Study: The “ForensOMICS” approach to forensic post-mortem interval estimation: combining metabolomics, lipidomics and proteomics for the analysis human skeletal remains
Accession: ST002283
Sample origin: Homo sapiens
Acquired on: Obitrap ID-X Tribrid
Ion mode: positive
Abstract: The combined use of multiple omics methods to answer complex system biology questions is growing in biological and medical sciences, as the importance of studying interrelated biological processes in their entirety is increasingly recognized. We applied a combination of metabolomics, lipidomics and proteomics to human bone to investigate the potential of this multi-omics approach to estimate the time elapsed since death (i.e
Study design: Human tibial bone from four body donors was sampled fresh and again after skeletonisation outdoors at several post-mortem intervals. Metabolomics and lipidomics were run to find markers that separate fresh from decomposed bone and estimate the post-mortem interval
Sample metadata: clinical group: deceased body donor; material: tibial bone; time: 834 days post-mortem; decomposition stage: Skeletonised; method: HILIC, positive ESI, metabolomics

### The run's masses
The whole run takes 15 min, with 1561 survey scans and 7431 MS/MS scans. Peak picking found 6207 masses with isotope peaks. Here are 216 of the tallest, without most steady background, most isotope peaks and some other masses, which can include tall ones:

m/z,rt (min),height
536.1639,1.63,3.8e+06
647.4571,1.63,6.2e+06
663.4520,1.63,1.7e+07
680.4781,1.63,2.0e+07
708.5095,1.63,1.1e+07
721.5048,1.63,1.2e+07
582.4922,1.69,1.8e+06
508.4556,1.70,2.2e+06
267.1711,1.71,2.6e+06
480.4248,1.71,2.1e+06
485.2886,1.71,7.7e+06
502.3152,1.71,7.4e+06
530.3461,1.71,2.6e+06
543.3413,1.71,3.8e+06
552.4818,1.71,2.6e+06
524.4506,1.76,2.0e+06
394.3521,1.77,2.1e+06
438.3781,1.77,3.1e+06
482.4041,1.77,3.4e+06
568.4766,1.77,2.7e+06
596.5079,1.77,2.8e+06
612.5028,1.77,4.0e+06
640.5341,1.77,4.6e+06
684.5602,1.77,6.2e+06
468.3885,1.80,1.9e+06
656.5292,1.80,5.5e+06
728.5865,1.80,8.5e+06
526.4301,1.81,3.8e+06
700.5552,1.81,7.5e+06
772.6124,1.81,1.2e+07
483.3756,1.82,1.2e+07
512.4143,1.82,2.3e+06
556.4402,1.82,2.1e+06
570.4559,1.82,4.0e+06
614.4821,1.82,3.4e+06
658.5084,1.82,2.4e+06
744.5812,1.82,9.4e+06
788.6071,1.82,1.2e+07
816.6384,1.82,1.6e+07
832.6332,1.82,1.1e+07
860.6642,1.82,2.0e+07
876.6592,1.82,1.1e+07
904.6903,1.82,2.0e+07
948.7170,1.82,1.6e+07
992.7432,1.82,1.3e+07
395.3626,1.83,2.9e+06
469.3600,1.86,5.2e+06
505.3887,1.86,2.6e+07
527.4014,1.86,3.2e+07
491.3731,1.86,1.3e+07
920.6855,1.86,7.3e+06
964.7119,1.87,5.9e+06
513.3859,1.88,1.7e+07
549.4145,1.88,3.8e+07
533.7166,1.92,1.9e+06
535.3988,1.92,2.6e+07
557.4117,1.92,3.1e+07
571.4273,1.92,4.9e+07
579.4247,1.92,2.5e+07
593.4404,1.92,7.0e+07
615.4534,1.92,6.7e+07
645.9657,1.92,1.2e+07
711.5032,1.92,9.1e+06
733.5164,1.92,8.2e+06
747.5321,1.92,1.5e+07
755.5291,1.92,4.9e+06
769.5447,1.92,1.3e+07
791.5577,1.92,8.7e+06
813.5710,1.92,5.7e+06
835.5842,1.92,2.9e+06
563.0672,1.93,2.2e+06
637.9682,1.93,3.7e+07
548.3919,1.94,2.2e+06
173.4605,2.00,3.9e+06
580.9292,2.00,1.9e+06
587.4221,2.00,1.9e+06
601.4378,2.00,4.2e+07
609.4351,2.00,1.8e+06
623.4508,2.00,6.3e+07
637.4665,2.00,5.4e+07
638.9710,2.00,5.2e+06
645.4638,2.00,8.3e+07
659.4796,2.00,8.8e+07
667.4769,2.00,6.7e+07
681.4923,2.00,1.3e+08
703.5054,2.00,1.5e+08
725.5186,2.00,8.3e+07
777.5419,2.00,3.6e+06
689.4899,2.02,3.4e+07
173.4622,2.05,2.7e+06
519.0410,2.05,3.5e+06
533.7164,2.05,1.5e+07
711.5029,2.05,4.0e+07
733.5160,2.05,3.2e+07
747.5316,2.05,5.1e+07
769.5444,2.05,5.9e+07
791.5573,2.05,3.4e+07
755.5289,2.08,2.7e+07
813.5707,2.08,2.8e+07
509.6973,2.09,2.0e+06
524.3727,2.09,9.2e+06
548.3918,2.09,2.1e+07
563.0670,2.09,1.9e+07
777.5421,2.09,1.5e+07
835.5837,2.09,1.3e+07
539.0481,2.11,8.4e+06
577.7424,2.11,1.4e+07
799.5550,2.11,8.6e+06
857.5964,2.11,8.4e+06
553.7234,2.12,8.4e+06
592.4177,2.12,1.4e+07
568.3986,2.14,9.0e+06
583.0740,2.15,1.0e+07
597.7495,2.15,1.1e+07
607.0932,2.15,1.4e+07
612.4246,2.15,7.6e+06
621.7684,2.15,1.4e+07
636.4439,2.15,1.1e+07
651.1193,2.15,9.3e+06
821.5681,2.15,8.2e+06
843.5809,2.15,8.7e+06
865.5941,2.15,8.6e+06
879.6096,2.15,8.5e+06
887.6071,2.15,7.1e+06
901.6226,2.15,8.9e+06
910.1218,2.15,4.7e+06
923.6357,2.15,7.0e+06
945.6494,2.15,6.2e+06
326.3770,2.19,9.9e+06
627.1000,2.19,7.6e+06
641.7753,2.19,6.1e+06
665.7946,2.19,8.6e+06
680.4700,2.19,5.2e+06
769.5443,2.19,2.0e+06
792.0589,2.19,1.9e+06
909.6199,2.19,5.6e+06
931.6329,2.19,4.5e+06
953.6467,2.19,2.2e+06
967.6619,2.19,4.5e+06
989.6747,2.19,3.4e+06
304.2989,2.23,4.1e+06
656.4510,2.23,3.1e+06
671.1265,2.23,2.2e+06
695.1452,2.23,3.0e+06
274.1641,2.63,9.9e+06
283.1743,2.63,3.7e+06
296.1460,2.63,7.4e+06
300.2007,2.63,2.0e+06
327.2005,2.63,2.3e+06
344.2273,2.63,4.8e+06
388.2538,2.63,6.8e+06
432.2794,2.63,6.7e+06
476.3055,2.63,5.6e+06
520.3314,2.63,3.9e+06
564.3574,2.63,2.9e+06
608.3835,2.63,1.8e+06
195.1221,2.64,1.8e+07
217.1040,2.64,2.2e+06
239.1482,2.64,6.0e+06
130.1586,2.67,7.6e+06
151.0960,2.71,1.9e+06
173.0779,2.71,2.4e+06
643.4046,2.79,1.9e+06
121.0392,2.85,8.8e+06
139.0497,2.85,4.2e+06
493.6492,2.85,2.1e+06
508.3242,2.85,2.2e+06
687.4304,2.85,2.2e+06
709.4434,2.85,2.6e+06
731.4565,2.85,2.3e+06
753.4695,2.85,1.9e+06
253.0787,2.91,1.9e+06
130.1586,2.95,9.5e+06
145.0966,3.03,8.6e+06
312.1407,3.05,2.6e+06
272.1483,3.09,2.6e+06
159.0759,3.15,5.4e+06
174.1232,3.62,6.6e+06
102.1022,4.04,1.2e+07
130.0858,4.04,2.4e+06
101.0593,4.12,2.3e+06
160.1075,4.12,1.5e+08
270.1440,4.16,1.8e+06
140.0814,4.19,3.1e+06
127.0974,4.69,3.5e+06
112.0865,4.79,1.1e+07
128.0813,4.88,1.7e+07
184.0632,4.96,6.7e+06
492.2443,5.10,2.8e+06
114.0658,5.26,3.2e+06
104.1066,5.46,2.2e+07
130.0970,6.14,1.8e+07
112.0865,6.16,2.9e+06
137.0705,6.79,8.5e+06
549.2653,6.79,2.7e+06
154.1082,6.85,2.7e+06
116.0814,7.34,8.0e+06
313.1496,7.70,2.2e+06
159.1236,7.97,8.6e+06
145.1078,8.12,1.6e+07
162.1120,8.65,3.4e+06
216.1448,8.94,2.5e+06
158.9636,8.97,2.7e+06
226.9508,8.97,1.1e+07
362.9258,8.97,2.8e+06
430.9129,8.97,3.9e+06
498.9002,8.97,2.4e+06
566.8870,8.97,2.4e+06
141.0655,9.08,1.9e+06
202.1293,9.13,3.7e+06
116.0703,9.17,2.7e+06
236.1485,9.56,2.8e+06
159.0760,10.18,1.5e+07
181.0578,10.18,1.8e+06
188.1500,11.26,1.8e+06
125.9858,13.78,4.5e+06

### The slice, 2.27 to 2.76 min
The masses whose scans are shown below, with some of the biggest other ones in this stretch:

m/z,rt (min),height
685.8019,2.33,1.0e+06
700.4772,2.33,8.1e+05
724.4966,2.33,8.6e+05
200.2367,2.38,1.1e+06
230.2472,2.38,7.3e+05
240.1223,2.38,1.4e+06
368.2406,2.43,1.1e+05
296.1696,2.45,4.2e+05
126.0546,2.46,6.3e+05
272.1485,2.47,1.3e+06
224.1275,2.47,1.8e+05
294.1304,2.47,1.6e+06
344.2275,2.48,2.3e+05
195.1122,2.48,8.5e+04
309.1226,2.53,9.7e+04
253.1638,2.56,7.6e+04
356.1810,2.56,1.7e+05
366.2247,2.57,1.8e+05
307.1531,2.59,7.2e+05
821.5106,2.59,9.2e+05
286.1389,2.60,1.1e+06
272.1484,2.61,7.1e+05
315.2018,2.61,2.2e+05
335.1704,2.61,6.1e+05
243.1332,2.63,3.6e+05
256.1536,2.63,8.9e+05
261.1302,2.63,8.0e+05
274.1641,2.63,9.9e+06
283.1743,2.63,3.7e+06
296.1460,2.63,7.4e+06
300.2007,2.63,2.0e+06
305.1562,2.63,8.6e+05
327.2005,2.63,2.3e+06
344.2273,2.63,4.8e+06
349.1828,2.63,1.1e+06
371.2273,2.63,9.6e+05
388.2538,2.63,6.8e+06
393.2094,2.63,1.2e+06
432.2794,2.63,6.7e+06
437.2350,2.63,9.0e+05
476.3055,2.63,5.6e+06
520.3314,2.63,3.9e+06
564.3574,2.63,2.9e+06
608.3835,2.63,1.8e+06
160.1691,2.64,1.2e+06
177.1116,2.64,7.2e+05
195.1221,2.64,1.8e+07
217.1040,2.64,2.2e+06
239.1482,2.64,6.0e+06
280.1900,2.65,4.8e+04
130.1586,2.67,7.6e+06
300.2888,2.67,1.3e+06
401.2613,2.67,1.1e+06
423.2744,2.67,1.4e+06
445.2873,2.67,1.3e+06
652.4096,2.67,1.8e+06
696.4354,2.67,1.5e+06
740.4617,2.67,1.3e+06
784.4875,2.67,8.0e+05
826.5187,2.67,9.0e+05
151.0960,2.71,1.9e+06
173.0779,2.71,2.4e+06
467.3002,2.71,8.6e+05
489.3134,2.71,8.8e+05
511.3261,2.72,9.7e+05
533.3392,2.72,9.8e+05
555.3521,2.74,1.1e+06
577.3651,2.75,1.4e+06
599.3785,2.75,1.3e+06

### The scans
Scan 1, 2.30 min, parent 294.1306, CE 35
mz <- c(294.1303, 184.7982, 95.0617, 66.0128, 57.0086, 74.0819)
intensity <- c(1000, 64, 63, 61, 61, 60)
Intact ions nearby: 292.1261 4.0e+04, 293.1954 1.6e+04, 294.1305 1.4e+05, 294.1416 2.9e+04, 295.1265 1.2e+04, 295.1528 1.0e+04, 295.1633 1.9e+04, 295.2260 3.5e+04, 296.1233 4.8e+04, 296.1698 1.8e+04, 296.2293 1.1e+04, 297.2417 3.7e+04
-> Ion formula probably C13H21NNaO5+. This scan alone may not settle the call.

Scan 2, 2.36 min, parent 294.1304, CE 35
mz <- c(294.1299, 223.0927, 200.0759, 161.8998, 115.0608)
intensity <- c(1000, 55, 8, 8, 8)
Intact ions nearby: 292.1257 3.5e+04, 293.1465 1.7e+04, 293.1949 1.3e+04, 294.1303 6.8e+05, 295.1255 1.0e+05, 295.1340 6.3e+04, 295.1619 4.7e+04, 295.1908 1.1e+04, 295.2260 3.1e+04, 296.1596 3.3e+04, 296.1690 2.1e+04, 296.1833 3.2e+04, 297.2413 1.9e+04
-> Ion formula probably C13H21NNaO5+. This scan alone may not settle the call.
Annotated peaks: 294.1299 C13H21NNaO5+ precursor | 223.0927 C10H16NaO4+

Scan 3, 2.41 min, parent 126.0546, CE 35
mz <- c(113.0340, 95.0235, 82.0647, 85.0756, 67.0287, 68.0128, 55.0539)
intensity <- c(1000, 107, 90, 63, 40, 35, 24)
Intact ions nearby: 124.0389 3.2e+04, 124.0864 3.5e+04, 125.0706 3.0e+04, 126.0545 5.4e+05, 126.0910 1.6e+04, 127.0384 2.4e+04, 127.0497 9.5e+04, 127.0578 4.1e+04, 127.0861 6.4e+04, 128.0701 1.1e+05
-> Ion formula probably C6H8NO2+. May be an in-source fragment. Some main peaks are unassigned, so the spectrum may be mixed.

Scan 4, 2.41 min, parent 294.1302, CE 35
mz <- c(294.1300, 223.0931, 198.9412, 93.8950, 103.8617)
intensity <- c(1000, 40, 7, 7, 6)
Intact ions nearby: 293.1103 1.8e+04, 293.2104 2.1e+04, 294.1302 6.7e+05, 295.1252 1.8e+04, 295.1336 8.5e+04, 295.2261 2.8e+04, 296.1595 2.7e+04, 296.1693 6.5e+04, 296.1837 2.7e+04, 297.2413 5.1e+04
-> Ion formula probably C13H21NNaO5+.
Annotated peaks: 294.1300 C13H21NNaO5+ precursor | 223.0931 C10H16NaO4+

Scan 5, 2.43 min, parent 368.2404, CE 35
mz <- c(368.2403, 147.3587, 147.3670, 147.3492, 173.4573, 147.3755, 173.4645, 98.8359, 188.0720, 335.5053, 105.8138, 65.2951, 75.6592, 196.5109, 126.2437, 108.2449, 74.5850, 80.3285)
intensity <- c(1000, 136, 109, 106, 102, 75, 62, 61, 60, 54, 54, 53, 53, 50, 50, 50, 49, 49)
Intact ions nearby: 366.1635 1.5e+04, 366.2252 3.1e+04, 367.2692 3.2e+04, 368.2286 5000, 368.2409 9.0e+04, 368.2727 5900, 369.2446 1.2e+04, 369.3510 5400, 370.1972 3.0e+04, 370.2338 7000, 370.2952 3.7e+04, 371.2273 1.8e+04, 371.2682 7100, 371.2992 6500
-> The ion is C18H35NNaO5+. This ion alone may not settle the call.

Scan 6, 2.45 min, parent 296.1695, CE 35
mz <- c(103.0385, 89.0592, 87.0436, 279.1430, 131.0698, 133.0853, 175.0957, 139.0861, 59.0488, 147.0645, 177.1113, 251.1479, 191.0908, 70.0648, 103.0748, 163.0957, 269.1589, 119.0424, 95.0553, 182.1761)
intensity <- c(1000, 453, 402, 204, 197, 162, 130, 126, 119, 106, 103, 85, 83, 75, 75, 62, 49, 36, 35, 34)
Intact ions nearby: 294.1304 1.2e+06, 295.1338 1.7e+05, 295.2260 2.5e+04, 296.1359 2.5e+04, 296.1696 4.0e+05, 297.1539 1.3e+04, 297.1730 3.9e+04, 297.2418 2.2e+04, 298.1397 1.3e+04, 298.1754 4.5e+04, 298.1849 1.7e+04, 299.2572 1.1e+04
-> The ion is C12H26NO7+.
Annotated peaks: 279.1430 C12H23O7+ | 269.1589 C11H25O7+ | 251.1479 C11H23O6+ | 191.0908 C8H15O5+ | 177.1113 C8H17O4+ | 175.0957 C8H15O4+ | 163.0957 C7H15O4+ | 147.0645 C6H11O4+ | 133.0853 C6H13O3+ | 131.0698 C6H11O3+ | 103.0748 C5H11O2+ | 103.0385 C4H7O3+ | 89.0592 C4H9O2+ | 87.0436 C4H7O2+ | 59.0488 C3H7O+

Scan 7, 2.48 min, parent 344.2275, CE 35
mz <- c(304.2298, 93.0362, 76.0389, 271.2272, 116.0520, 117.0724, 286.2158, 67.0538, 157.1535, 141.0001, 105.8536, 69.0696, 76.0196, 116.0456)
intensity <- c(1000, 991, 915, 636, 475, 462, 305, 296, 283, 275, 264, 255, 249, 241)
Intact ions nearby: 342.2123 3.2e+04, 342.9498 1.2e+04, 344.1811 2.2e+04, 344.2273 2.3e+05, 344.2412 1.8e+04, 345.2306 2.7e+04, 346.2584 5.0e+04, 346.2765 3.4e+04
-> The ion is C14H34NO8+. This scan alone may not settle the call. Some main peaks are unassigned, so the spectrum may be mixed.

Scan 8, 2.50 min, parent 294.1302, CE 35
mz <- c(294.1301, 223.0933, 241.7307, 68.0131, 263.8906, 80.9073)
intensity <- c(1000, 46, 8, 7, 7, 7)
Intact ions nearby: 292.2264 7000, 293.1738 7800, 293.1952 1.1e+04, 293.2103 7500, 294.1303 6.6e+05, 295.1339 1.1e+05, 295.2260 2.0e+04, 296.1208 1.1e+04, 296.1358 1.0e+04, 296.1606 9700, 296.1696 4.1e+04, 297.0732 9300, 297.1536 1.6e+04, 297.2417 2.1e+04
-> Ion formula probably C13H21NNaO5+. This scan alone may not settle the call.
Annotated peaks: 294.1301 C13H21NNaO5+ precursor | 223.0933 C10H16NaO4+ | 68.0131 C3H2NO+

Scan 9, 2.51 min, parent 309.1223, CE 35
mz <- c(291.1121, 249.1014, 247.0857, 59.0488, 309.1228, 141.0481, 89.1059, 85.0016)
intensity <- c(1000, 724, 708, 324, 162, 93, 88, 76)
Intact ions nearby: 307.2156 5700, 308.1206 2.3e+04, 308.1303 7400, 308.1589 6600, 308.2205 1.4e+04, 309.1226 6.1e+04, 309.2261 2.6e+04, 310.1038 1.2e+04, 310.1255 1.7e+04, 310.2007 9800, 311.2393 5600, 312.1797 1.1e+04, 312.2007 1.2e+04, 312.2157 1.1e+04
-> Likely formula C18H16N2O3 ([M+H]+, ion C18H17N2O3+).
Annotated peaks: 309.1228 C18H17N2O3+ precursor | 291.1121 C18H15N2O2+ | 249.1014 C16H13N2O+ | 247.0857 C16H11N2O+ | 59.0488 C3H7O+

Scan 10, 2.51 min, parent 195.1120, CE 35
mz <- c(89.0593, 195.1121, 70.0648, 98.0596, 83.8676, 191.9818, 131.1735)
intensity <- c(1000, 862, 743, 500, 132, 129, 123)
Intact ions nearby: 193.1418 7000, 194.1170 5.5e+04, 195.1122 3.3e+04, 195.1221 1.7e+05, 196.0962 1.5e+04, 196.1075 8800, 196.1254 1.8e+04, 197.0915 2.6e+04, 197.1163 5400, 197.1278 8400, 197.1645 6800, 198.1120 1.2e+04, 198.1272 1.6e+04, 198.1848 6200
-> The ion at 98.0596 would be the monomer if this is a proton-bound dimer. Formula candidates: C10H15N2O2+ 0.56. Under C10H15N2O2+: fragment formulas: 98.0596 C5H8NO+, 70.0648 C4H8N+. The spectrum may be mixed.

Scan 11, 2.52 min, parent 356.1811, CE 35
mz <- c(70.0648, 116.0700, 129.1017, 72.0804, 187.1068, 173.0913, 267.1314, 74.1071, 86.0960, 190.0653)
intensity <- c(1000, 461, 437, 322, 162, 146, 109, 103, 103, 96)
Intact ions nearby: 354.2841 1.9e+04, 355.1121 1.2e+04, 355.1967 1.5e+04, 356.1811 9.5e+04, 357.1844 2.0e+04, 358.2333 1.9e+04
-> Ion formula probably C16H26N3O6+.
Annotated peaks: 187.1068 C8H15N2O3+ | 173.0913 C7H13N2O3+ | 129.1017 C6H13N2O+ | 116.0700 C5H10NO2+ | 86.0960 C5H12N+ | 72.0804 C4H10N+ | 70.0648 C4H8N+

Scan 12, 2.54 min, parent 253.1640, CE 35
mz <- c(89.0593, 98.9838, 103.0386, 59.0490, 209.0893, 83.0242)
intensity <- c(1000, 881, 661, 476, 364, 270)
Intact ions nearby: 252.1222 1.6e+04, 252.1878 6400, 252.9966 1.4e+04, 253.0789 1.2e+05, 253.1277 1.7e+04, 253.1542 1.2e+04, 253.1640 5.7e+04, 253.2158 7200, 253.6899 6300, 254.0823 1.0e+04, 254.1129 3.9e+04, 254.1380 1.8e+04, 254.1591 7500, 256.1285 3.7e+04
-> Likely formula C11H24O6 ([M+H]+, ion C11H25O6+). Likely class: Organooxygen compounds.
Possible structures for C11H24O6 [M+H]+ (probability): 2,5,8,11,14-Pentaoxahexadecan-16-ol, COCCOCCOCCOCCOCCO, p=9% | COCCOCCOCOCCOCCOC, p=3% | something else, p=88%
Annotated peaks: 103.0386 C4H7O3+ | 89.0593 C4H9O2+ | 59.0490 C3H7O+

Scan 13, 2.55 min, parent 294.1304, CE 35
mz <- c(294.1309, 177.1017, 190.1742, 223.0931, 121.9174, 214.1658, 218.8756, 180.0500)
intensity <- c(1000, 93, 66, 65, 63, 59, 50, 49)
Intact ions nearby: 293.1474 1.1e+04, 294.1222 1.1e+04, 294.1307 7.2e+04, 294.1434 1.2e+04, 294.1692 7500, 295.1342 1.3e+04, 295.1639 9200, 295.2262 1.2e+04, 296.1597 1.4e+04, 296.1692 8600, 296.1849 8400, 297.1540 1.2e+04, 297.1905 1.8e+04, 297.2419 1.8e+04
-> Ion formula probably C13H21NNaO5+. This scan alone may not settle the call.

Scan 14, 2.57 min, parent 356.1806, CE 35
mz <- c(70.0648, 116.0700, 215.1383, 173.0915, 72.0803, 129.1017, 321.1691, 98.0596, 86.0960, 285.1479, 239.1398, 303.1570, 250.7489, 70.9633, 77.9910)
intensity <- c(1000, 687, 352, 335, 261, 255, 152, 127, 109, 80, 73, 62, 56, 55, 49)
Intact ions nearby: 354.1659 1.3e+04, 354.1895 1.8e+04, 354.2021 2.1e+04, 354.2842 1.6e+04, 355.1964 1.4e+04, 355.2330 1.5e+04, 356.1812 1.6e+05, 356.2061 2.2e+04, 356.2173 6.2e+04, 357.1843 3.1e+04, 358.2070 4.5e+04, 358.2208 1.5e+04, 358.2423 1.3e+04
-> Ion formula probably C16H26N3O6+.
Annotated peaks: 215.1383 C10H19N2O3+ | 173.0915 C7H13N2O3+ | 129.1017 C6H13N2O+ | 116.0700 C5H10NO2+ | 98.0596 C5H8NO+ | 86.0960 C5H12N+ | 72.0803 C4H10N+ | 70.0648 C4H8N+

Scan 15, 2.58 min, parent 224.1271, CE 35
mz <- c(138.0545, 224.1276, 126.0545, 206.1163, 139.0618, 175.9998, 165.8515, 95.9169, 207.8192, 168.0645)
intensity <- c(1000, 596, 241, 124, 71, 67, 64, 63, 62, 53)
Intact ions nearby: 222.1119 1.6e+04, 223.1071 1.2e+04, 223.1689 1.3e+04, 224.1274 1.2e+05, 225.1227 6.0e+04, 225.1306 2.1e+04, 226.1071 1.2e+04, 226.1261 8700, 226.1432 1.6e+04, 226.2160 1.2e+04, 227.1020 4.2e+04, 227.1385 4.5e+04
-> The ion is C12H18NO3+.
Annotated peaks: 224.1276 C12H18NO3+ precursor | 206.1163 C12H16NO2+ | 168.0645 C8H10NO3+ | 138.0545 C7H8NO2+ | 126.0545 C6H8NO2+

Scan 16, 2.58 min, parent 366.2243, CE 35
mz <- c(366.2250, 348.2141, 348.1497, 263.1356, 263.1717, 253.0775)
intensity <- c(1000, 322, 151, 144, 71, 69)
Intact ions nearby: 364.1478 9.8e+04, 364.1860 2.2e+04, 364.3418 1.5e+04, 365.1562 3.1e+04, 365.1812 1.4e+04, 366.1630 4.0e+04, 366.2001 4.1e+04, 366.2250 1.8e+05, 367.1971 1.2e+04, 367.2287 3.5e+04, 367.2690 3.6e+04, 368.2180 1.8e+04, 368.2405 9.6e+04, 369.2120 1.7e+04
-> The ion is C18H33NNaO5+. This ion alone may not settle the call.

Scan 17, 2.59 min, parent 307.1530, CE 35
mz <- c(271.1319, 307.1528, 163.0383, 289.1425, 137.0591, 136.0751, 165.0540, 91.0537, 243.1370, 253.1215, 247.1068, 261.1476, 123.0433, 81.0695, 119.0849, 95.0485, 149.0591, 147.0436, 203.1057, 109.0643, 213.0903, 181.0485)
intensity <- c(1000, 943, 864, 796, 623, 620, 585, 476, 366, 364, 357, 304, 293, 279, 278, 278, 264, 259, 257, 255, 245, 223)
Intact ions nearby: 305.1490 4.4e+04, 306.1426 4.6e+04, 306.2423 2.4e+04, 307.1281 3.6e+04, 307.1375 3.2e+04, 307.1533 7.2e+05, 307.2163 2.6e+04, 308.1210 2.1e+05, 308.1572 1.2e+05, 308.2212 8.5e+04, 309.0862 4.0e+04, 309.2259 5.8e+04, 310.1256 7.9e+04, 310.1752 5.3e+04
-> The ion is C17H23O5+.
Annotated peaks: 307.1528 C17H23O5+ precursor | 289.1425 C17H21O4+ | 271.1319 C17H19O3+ | 261.1476 C16H21O3+ | 253.1215 C17H17O2+ | 243.1370 C16H19O2+ | 213.0903 C14H13O2+ | 203.1057 C13H15O2+ | 181.0485 C9H9O4+ | 165.0540 C9H9O3+ | 163.0383 C9H7O3+ | 149.0591 C9H9O2+ | 147.0436 C9H7O2+ | 137.0591 C8H9O2+ | 123.0433 C7H7O2+ | 119.0849 C9H11+ | 109.0643 C7H9O+ | 95.0485 C6H7O+ | 91.0537 C7H7+ | 81.0695 C6H9+

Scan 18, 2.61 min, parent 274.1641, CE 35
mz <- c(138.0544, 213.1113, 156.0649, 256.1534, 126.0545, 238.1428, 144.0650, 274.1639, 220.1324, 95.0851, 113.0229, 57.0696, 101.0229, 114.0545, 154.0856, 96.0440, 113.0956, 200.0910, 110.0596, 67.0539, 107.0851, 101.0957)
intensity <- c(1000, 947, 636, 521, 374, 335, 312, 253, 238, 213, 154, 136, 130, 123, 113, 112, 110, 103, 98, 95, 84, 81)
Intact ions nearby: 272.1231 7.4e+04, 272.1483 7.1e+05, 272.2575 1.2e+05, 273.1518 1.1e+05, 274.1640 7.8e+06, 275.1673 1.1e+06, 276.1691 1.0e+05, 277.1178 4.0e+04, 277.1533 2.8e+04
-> The ion is C13H24NO5+.
Annotated peaks: 274.1639 C13H24NO5+ precursor | 256.1534 C13H22NO4+ | 238.1428 C13H20NO3+ | 220.1324 C13H18NO2+ | 213.1113 C11H17O4+ | 200.0910 C9H14NO4+ | 156.0649 C7H10NO3+ | 154.0856 C8H12NO2+ | 144.0650 C6H10NO3+ | 138.0544 C7H8NO2+ | 126.0545 C6H8NO2+ | 114.0545 C5H8NO2+ | 113.0956 C7H13O+ | 113.0229 C5H5O3+ | 110.0596 C6H8NO+ | 107.0851 C8H11+ | 101.0957 C6H13O+ | 101.0229 C4H5O3+ | 96.0440 C5H6NO+ | 95.0851 C7H11+ | 67.0539 C5H7+ | 57.0696 C4H9+

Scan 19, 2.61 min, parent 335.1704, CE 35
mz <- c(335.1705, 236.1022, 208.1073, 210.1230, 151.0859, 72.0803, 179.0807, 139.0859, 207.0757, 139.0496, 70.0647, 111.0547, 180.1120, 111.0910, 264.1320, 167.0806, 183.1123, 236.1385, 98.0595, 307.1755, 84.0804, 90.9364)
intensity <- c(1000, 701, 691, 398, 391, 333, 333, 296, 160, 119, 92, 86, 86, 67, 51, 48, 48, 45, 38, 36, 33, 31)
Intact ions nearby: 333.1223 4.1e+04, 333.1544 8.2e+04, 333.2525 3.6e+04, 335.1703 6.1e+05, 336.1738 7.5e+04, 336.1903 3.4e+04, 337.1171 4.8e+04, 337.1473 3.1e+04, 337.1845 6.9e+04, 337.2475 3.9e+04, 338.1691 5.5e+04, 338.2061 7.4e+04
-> Likely formula C16H22N4O4 ([M+H]+, ion C16H23N4O4+).
Annotated peaks: 335.1705 C16H23N4O4+ precursor | 307.1755 C15H23N4O3+ | 264.1320 C13H18N3O3+ | 236.1385 C12H18N3O2+ | 236.1022 C11H14N3O3+ | 210.1230 C10H16N3O2+ | 208.1073 C10H14N3O2+ | 207.0757 C10H11N2O3+ | 183.1123 C9H15N2O2+ | 180.1120 C9H14N3O+ | 179.0807 C9H11N2O2+ | 167.0806 C8H11N2O2+ | 151.0859 C8H11N2O+ | 139.0859 C7H11N2O+ | 139.0496 C6H7N2O2+ | 111.0910 C6H11N2+ | 111.0547 C5H7N2O+ | 98.0595 C5H8NO+ | 84.0804 C5H10N+ | 72.0803 C4H10N+ | 70.0647 C4H8N+

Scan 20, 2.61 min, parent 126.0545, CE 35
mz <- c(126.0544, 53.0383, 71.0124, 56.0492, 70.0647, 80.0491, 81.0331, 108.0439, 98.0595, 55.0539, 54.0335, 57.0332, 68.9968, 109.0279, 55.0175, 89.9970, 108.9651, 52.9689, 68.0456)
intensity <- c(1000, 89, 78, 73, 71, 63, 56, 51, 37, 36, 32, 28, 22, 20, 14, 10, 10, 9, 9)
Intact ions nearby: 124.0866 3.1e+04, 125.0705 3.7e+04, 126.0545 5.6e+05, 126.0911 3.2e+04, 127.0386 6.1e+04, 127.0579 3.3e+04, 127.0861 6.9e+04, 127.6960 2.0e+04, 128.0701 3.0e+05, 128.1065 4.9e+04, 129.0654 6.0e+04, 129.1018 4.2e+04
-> The ion is C6H8NO2+.
Annotated peaks: 126.0544 C6H8NO2+ precursor | 109.0279 C6H5O2+ | 108.0439 C6H6NO+ | 98.0595 C5H8NO+ | 81.0331 C5H5O+ | 80.0491 C5H6N+ | 71.0124 C3H3O2+ | 70.0647 C4H8N+ | 68.9968 C3HO2+ | 57.0332 C3H5O+ | 56.0492 C3H6N+ | 55.0539 C4H7+ | 55.0175 C3H3O+ | 54.0335 C3H4N+ | 53.0383 C4H5+

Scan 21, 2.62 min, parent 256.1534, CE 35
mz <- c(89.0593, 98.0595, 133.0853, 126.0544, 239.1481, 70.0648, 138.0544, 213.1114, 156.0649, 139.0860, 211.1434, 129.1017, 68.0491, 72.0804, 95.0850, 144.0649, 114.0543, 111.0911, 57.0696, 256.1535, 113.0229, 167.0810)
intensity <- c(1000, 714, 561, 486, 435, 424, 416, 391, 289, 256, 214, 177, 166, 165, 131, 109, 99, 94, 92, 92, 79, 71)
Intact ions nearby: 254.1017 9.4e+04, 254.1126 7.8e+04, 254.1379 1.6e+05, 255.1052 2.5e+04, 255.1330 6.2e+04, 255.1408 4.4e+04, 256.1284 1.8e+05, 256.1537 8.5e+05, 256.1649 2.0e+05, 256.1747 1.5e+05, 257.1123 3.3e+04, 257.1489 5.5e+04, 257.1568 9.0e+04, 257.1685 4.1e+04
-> Elutes with scan 18, whose fragments include this mass, so it may be a piece broken off in the ion source. Without that clue: The ion is C13H22NO4+.
Annotated peaks: 256.1535 C13H22NO4+ precursor | 213.1114 C11H17O4+ | 156.0649 C7H10NO3+ | 144.0649 C6H10NO3+ | 138.0544 C7H8NO2+ | 133.0853 C6H13O3+ | 126.0544 C6H8NO2+ | 114.0543 C5H8NO2+ | 113.0229 C5H5O3+ | 98.0595 C5H8NO+ | 95.0850 C7H11+ | 89.0593 C4H9O2+ | 72.0804 C4H10N+ | 70.0648 C4H8N+ | 68.0491 C4H6N+ | 57.0696 C4H9+

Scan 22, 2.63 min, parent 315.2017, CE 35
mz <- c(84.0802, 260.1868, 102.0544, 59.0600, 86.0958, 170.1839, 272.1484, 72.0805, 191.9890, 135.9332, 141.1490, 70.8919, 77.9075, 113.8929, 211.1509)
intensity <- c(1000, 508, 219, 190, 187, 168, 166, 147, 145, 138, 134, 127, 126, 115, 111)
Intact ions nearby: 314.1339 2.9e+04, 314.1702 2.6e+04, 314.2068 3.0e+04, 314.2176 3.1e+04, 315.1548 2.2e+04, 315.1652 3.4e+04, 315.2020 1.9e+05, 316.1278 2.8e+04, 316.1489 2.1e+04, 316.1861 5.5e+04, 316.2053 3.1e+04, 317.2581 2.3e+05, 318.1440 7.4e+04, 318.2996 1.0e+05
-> Not annotated.

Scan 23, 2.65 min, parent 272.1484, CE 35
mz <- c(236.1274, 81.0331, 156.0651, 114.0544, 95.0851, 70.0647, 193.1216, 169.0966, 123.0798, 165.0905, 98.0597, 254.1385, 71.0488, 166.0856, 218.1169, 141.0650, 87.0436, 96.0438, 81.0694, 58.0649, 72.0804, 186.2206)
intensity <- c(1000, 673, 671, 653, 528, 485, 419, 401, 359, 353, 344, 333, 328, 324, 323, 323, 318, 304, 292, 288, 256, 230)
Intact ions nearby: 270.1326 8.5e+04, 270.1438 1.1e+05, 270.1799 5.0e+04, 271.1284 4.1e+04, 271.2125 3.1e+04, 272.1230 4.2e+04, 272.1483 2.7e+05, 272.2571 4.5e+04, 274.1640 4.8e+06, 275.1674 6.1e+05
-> The ion is C13H22NO5+.
Annotated peaks: 236.1274 C13H18NO3+ | 218.1169 C13H16NO2+ | 193.1216 C12H17O2+ | 166.0856 C9H12NO2+ | 165.0905 C10H13O2+ | 156.0651 C7H10NO3+ | 123.0798 C8H11O+ | 114.0544 C5H8NO2+ | 98.0597 C5H8NO+ | 96.0438 C5H6NO+ | 95.0851 C7H11+ | 87.0436 C4H7O2+ | 81.0694 C6H9+ | 81.0331 C5H5O+ | 72.0804 C4H10N+ | 71.0488 C4H7O+ | 70.0647 C4H8N+ | 58.0649 C3H8N+

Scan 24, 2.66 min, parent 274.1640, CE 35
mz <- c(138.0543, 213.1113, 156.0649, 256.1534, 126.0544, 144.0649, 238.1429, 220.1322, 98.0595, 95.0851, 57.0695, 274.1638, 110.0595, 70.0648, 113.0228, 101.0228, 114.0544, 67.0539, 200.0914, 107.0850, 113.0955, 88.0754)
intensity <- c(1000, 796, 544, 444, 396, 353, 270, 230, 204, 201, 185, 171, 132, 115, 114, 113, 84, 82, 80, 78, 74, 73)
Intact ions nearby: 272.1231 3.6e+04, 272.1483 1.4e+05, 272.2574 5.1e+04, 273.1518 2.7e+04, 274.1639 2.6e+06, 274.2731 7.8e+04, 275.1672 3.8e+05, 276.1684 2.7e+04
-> The ion is C13H24NO5+.
Annotated peaks: 274.1638 C13H24NO5+ precursor | 256.1534 C13H22NO4+ | 238.1429 C13H20NO3+ | 220.1322 C13H18NO2+ | 213.1113 C11H17O4+ | 200.0914 C9H14NO4+ | 156.0649 C7H10NO3+ | 144.0649 C6H10NO3+ | 138.0543 C7H8NO2+ | 126.0544 C6H8NO2+ | 114.0544 C5H8NO2+ | 113.0955 C7H13O+ | 113.0228 C5H5O3+ | 110.0595 C6H8NO+ | 107.0850 C8H11+ | 101.0228 C4H5O3+ | 98.0595 C5H8NO+ | 95.0851 C7H11+ | 88.0754 C4H10NO+ | 70.0648 C4H8N+ | 67.0539 C5H7+ | 57.0695 C4H9+

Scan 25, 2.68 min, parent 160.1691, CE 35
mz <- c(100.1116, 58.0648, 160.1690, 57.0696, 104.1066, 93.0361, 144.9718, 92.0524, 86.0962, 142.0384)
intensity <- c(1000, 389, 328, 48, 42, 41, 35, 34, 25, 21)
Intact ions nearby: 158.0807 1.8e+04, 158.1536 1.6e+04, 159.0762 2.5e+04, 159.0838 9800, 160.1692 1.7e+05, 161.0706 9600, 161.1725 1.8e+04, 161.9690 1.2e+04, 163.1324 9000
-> Likely formula C9H21NO ([M+H]+, ion C9H22NO+).
Possible structures for C9H21NO [M+H]+ (probability): 4-[butyl(methyl)amino]butan-2-ol, CCCCN(C)CCC(C)O (in silico), p=15% | something else, p=85%
Annotated peaks: 160.1690 C9H22NO+ precursor | 104.1066 C5H14NO+ | 100.1116 C6H14N+ | 58.0648 C3H8N+ | 57.0696 C4H9+

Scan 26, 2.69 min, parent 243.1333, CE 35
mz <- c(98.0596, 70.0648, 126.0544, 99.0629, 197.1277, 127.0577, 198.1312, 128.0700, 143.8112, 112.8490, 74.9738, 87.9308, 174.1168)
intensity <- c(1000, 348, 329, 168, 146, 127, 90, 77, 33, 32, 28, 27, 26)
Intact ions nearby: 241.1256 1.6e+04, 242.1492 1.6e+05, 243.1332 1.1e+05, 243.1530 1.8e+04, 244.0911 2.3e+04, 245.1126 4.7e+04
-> Likely formula C11H18N2O4 ([M+H]+, ion C11H19N2O4+). Likely class: Carboxylic acids and derivatives.
Possible structures for C11H18N2O4 [M+H]+ (probability): CC(C)C(NC(=O)CN1CCCC1=O)C(=O)O, p=8% | CC(C)C(NC(=O)C1CCCN1C=O)C(=O)O (in silico), p=5% | something else, p=87%
Annotated peaks: 197.1277 C10H17N2O2+ | 128.0700 C6H10NO2+ | 126.0544 C6H8NO2+ | 98.0596 C5H8NO+ | 70.0648 C4H8N+

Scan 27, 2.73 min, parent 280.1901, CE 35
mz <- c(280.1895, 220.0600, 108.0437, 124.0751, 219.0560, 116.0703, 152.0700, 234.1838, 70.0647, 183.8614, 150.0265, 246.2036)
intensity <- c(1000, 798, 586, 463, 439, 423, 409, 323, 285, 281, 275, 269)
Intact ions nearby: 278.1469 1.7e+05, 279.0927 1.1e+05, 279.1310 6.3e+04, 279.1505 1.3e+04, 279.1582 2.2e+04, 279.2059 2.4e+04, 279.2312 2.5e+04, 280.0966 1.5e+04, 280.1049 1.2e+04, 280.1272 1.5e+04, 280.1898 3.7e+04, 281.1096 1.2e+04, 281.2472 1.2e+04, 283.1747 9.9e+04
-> The ion is C16H26NO3+. The spectrum may be mixed.
Annotated peaks: 280.1895 C16H26NO3+ precursor | 234.1838 C15H24NO+ | 152.0700 C8H10NO2+ | 124.0751 C7H10NO+ | 116.0703 C5H10NO2+ | 108.0437 C6H6NO+ | 70.0647 C4H8N+

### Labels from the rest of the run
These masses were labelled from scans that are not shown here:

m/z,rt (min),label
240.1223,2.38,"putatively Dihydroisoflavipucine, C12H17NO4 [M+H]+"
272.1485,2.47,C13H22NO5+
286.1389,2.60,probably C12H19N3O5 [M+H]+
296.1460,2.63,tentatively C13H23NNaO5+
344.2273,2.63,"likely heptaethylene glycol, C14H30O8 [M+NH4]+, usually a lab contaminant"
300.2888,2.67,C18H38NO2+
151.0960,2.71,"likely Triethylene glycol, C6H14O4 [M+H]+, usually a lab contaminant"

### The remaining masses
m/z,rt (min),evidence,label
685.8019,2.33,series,"probably a PEG-type polymer or detergent, in a series with steps of C2H4O"
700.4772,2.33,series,"probably a PEG-type polymer or detergent, in a series with steps of C2H4O"
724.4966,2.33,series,"probably a PEG-type polymer or detergent, in a series with steps of C2H4O"
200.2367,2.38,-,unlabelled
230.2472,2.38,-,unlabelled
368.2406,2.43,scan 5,probably C18H35NNaO5+
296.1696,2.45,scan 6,C12H26NO7+
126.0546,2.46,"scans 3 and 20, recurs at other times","tentatively C6H8NO2+ (the spectrum may be mixed) (perhaps background, or a peak's tail)"
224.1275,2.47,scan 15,C12H18NO3+
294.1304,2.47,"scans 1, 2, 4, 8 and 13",tentatively C13H21NNaO5+
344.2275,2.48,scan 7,probably C14H34NO8+ (the spectrum may be mixed)
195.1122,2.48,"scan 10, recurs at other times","unlabelled (perhaps background, or a peak's tail)"
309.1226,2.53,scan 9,probably C18H16N2O3 [M+H]+
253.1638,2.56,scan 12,probably C11H24O6 [M+H]+
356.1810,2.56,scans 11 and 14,tentatively C16H26N3O6+
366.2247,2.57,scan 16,probably C18H33NNaO5+
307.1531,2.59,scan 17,C17H23O5+
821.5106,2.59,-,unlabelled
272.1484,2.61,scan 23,C13H22NO5+
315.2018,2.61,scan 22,unlabelled
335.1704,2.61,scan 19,probably C16H22N4O4 [M+H]+
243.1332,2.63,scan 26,probably C11H18N2O4 [M+H]+
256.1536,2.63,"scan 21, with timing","C13H22NO4+, probably an in-source fragment of the molecule that gives 274.1641 (C13H24NO5+)"
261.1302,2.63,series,"probably a PEG-type polymer or detergent, in a series with steps of C2H4O"
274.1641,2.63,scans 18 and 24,C13H24NO5+
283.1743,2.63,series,"probably a PEG-type polymer or detergent, in a series with steps of C2H4O"
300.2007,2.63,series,"probably a PEG-type polymer or detergent, in a series with steps of C2H4O"
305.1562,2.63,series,"probably a PEG-type polymer or detergent, in a series with steps of C2H4O"
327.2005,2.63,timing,"probably [M+H]+ of the molecule that gives 344.2273 (likely heptaethylene glycol), usually a lab contaminant"
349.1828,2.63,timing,"probably [M+Na]+ of the molecule that gives 344.2273 (likely heptaethylene glycol), usually a lab contaminant"
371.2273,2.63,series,"probably a PEG-type polymer or detergent, in a series with steps of C2H4O"
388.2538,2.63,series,"probably a PEG-type polymer or detergent, in a series with steps of C2H4O"
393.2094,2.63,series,"probably a PEG-type polymer or detergent, in a series with steps of C2H4O"
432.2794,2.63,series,"probably a PEG-type polymer or detergent, in a series with steps of C2H4O"
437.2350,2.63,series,"probably a PEG-type polymer or detergent, in a series with steps of C2H4O"
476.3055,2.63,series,"probably a PEG-type polymer or detergent, in a series with steps of C2H4O"
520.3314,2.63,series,"probably a PEG-type polymer or detergent, in a series with steps of C2H4O"
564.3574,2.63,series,"probably a PEG-type polymer or detergent, in a series with steps of C2H4O"
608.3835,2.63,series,"probably a PEG-type polymer or detergent, in a series with steps of C2H4O"
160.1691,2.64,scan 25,probably C9H21NO [M+H]+
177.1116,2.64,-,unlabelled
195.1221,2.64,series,"probably a PEG-type polymer or detergent, in a series with steps of C2H4O"
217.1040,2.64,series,"probably a PEG-type polymer or detergent, in a series with steps of C2H4O"
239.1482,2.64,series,"probably a PEG-type polymer or detergent, in a series with steps of C2H4O"
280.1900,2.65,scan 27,C16H26NO3+ (the spectrum may be mixed)
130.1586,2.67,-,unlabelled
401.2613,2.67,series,"probably a PEG-type polymer or detergent, in a series with steps of C2H4O"
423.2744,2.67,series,"probably a PEG-type polymer or detergent, in a series with steps of C2H4O"
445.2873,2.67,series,"probably a PEG-type polymer or detergent, in a series with steps of C2H4O"
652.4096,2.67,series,"probably a PEG-type polymer or detergent, in a series with steps of C2H4O"
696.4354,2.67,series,"probably a PEG-type polymer or detergent, in a series with steps of C2H4O"
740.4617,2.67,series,"probably a PEG-type polymer or detergent, in a series with steps of C2H4O"
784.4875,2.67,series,"probably a PEG-type polymer or detergent, in a series with steps of C2H4O"
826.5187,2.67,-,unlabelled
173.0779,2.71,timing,"probably [M+Na]+ of the molecule that gives 151.0960 (likely Triethylene glycol), usually a lab contaminant"
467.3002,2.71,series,"probably a PEG-type polymer or detergent, in a series with steps of C2H4O"
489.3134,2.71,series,"probably a PEG-type polymer or detergent, in a series with steps of C2H4O"
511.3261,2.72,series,"probably a PEG-type polymer or detergent, in a series with steps of C2H4O"
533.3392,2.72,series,"probably a PEG-type polymer or detergent, in a series with steps of C2H4O"
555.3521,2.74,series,"probably a PEG-type polymer or detergent, in a series with steps of C2H4O"
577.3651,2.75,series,"probably a PEG-type polymer or detergent, in a series with steps of C2H4O"
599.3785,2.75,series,"probably a PEG-type polymer or detergent, in a series with steps of C2H4O"

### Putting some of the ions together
- At 2.63 min, 3 masses probably come from one molecule, likely heptaethylene glycol (C14H30O8), usually a lab contaminant: 344.2273 [M+NH4]+, 327.2005 [M+H]+ and 349.1828 [M+Na]+.
- At 2.71 min, 2 masses probably come from one molecule, likely Triethylene glycol (C6H14O4), usually a lab contaminant: 151.0960 [M+H]+ and 173.0779 [M+Na]+.